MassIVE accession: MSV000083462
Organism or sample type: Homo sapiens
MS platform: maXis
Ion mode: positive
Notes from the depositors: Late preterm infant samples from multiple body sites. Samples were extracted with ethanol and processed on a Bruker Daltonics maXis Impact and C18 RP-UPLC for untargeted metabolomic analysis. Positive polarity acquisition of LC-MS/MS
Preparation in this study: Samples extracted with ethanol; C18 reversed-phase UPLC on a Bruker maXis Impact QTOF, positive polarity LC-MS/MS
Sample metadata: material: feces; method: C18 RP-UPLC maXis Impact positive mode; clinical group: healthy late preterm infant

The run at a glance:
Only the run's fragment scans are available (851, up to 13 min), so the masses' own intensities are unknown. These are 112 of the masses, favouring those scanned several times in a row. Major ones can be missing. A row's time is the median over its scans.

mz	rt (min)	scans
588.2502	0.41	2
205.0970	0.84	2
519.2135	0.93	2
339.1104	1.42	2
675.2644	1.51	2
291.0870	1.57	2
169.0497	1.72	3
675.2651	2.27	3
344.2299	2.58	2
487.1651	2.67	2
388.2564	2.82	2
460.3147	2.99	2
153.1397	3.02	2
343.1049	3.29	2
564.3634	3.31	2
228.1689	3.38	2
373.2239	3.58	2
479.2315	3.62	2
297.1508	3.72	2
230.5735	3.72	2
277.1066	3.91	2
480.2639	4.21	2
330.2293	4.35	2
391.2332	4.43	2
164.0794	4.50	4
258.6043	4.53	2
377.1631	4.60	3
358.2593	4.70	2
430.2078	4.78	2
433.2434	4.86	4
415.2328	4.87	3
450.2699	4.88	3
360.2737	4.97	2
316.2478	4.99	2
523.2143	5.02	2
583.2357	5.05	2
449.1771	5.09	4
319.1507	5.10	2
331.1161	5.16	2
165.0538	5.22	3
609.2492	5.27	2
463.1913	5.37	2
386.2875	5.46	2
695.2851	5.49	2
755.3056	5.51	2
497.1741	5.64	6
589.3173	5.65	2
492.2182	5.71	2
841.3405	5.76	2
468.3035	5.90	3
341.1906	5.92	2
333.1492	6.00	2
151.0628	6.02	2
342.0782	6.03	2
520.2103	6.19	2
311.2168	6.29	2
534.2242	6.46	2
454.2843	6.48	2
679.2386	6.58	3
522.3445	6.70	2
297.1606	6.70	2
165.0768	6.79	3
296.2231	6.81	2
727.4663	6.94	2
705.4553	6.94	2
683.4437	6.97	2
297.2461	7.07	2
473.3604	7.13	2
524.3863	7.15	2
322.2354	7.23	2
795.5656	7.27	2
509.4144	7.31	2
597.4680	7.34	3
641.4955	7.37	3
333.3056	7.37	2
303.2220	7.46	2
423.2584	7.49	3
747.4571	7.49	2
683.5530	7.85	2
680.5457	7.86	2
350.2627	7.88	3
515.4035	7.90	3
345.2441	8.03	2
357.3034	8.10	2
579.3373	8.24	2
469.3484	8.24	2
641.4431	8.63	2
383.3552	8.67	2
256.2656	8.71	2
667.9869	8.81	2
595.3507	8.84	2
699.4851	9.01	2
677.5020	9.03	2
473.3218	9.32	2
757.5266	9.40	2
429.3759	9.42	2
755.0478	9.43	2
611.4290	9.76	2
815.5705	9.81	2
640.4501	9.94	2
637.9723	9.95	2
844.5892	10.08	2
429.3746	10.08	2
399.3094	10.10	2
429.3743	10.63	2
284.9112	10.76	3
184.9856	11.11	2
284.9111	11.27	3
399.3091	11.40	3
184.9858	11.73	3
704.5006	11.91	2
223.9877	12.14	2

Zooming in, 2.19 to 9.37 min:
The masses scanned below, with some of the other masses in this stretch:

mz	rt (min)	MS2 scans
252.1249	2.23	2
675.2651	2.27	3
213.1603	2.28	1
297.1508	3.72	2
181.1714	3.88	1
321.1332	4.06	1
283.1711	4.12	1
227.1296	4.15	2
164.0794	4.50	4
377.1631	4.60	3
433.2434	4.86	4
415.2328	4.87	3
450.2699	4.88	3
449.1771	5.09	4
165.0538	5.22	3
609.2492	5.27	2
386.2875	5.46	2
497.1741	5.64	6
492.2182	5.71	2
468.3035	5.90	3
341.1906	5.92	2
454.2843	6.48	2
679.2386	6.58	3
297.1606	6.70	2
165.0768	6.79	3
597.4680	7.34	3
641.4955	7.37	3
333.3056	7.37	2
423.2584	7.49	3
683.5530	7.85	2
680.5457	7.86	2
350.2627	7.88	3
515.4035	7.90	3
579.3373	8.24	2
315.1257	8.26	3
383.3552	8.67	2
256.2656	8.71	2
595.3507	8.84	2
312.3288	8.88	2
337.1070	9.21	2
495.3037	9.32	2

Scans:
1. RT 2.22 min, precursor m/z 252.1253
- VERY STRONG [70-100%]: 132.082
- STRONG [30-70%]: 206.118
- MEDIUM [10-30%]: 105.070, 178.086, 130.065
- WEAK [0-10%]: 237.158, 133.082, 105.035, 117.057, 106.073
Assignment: Ion C13H18NO4+, likely [M+H]+ of C13H17NO4; structure open. This scan alone may not settle the call.
Chance of each structure for C13H17NO4 [M+H]+: 2-[(2-ethoxy-2-oxoethyl)amino]-3-phenylpropanoic acid, CCOC(=O)CNC(Cc1ccccc1)C(=O)O 0.19 | other 0.81
Peak formulas, by exact mass: 206.118: C12H16NO2+ loss of CH2O2 | 178.086: C10H12NO2+ loss of C3H6O2 | 132.082: C9H10N+ | 130.065: C9H8N+ | 105.070: C8H9+ | 105.035: C7H5O+

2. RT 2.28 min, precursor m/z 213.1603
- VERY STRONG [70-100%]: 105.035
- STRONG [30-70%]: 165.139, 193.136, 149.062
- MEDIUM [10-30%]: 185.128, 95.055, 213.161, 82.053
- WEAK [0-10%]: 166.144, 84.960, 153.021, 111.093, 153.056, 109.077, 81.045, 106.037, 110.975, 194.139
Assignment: Best ion formula, uncertain: C11H21N2O2+.
Peak formulas, by exact mass: 213.161: precursor | 185.128: C9H17N2O2+ loss of C2H4 | 165.139: C10H17N2+ loss of CH4O2 | 111.093: C6H11N2+ | 109.077: C6H9N2+ | 105.035: C7H5O+ | 81.045: C4H5N2+

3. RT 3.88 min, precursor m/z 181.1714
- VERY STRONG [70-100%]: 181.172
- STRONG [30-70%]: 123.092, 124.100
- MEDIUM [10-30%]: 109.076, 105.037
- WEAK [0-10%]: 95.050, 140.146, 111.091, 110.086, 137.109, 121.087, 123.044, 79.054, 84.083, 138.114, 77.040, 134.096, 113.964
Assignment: Best ion formula, uncertain: C11H21N2+.
Peak formulas, by exact mass: 181.172: precursor | 137.109: C8H13N2+ loss of C3H8 | 123.092: C7H11N2+ loss of C4H10 | 111.091: C6H11N2+ loss of C5H10 | 109.076: C6H9N2+ loss of C5H12 | 84.083: C5H10N+ loss of C6H11N | 79.054: C6H7+

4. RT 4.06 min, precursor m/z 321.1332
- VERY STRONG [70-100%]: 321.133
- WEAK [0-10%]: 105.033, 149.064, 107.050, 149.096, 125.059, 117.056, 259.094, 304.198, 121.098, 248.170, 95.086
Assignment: Ion C15H22NaO6+, likely [M+Na]+ of C15H22O6; structure open. Class: Benzene and substituted derivatives. This scan alone may not settle the call.
Chance of each structure for C15H22O6 [M+Na]+: 2-[2-[2-(2-hydroxyethoxy)ethoxy]ethoxy]ethyl benzoate, O=C(OCCOCCOCCOCCO)c1ccccc1 0.41 | other 0.59
Peak formulas, by exact mass: 321.133: precursor | 259.094: C13H16NaO4+ loss of C2H6O2 | 149.096: C10H13O+ | 117.056: C5H9O3+ | 107.050: C7H7O+ | 95.086: C7H11+

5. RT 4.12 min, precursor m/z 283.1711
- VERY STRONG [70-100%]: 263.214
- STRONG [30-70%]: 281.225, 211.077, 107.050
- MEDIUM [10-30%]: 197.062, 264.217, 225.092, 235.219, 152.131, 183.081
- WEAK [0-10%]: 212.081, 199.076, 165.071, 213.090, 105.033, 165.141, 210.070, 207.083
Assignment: Best ion formula, uncertain: C19H23O2+. This scan alone may not settle the call. Some main peaks are unassigned, so the spectrum may be mixed.

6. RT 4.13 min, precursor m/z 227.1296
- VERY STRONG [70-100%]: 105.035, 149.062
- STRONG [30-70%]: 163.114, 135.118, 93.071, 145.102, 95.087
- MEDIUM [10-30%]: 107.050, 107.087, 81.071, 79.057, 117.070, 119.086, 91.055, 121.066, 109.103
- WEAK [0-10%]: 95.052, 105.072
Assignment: Ion C12H19O4+, likely [M+H]+ of C12H18O4; structure open. This scan alone may not settle the call.
Peak formulas, by exact mass: 163.114: C11H15O+ loss of CH2O2 + H2O | 149.062: C9H9O2+ | 145.102: C11H13+ | 135.118: C10H15+ loss of C2H4O4 | 121.066: C8H9O+ | 119.086: C9H11+ | 117.070: C9H9+ | 109.103: C8H13+ | 107.087: C8H11+ | 107.050: C7H7O+ | 105.072: C8H9+ | 105.035: C7H5O+ | 95.087: C7H11+ | 93.071: C7H9+ | 91.055: C7H7+ | 81.071: C6H9+

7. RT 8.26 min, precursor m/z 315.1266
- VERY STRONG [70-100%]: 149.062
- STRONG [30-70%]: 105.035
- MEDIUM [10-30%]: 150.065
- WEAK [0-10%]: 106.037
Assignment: Likely Diethylene glycol dibenzoate, O=C(OCCOCCOC(=O)c1ccccc1)c1ccccc1 or a close isomer (C18H18O5, [M+H]+).
Chance of each structure for C18H18O5 [M+H]+: Diethylene glycol dibenzoate, O=C(OCCOCCOC(=O)c1ccccc1)c1ccccc1 0.45 | other 0.55
Peak formulas, by exact mass: 149.062: C9H9O2+ | 105.035: C7H5O+

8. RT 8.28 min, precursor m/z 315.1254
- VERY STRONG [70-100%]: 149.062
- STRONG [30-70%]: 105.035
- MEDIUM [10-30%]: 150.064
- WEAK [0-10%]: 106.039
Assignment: Likely Diethylene glycol dibenzoate, O=C(OCCOCCOC(=O)c1ccccc1)c1ccccc1 or a close isomer (C18H18O5, [M+H]+).
Chance of each structure for C18H18O5 [M+H]+: Diethylene glycol dibenzoate, O=C(OCCOCCOC(=O)c1ccccc1)c1ccccc1 0.45 | other 0.55
Peak formulas, by exact mass: 149.062: C9H9O2+ | 105.035: C7H5O+

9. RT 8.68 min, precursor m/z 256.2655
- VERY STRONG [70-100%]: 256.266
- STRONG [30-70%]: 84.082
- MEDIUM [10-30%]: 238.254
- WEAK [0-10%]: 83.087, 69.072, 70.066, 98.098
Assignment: Best ion formula, uncertain: C16H34NO+. This scan alone may not settle the call.
Peak formulas, by exact mass: 256.266: precursor | 238.254: C16H32N+ loss of H2O | 98.098: C6H12N+ | 84.082: C5H10N+ | 83.087: C6H11+ | 70.066: C4H8N+

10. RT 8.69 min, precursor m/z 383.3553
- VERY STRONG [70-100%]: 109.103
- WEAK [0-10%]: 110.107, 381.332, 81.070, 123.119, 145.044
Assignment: Ion C24H47O3+, likely [M+H]+ of C24H46O3; structure open.
Peak formulas, by exact mass: 123.119: C9H15+ | 109.103: C8H13+ | 81.070: C6H9+

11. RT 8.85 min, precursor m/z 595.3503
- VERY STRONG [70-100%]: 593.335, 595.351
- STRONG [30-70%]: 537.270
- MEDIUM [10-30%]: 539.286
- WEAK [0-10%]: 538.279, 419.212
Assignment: Best ion formula, uncertain: C30H52NaO10+.

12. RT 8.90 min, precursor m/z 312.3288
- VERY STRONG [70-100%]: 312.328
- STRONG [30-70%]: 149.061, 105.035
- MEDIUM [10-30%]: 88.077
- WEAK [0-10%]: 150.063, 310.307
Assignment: Composition C20H42NO+; not identified further. This scan alone may not settle the call.

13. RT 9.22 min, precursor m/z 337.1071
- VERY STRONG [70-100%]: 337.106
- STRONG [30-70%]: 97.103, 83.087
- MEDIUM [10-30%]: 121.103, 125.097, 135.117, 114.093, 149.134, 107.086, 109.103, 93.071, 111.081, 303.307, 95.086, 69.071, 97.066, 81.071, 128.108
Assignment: Best ion formula, uncertain: C18H18NaO5+. This scan alone may not settle the call.
Peak formulas, by exact mass: 337.106: precursor | 135.117: C10H15+ | 125.097: C8H13O+ | 121.103: C9H13+ | 111.081: C7H11O+ | 109.103: C8H13+ | 107.086: C8H11+ | 97.103: C7H13+ | 97.066: C6H9O+ | 95.086: C7H11+ | 93.071: C7H9+ | 83.087: C6H11+ | 81.071: C6H9+ | 69.071: C5H9+

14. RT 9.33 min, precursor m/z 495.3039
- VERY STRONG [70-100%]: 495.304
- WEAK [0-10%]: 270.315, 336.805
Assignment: Composition C29H45NaO3P+; not identified further. This ion alone may not settle the call.

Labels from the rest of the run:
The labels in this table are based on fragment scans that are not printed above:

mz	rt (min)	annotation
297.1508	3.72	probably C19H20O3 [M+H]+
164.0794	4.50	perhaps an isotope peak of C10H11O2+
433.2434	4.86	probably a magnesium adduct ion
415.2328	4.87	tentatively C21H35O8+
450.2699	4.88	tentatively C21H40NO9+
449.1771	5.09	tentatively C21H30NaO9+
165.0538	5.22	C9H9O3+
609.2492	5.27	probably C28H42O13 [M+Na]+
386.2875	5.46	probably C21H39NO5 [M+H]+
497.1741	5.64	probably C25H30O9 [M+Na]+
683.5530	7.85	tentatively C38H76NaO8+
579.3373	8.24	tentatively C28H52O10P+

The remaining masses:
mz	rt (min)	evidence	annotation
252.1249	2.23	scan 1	probably C13H17NO4 [M+H]+
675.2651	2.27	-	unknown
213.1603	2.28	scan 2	tentatively C11H21N2O2+
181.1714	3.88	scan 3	tentatively C11H21N2+
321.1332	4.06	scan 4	probably C15H22O6 [M+Na]+
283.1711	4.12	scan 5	tentatively C19H23O2+ (the spectrum may be mixed)
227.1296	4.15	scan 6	probably C12H18O4 [M+H]+
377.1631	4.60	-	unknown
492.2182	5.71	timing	probably [M+NH4]+ of the molecule that gives 497.1741 (C25H30O9)
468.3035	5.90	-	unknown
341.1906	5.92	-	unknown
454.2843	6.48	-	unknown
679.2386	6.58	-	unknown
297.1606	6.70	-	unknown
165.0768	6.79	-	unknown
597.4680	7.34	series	likely a PEG-type polymer or detergent, one of a series 44.026 Da apart in neutral mass
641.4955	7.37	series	likely a PEG-type polymer or detergent, one of a series 44.026 Da apart in neutral mass
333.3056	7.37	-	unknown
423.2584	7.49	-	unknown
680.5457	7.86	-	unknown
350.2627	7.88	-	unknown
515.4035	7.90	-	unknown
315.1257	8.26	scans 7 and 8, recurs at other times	likely Diethylene glycol dibenzoate or an isomer, C18H18O5 [M+H]+, usually a lab contaminant (perhaps background, or a peak's tail)
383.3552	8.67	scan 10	probably C24H46O3 [M+H]+
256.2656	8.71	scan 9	tentatively C16H34NO+
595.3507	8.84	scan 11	tentatively C30H52NaO10+
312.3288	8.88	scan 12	probably C20H42NO+
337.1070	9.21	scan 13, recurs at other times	tentatively C18H18NaO5+ (perhaps background, or a peak's tail)
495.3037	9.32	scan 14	probably C29H45NaO3P+

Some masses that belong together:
- At 5.64 min, 2 masses probably come from one molecule, C25H30O9: 497.1741 [M+Na]+ and 492.2182 [M+NH4]+.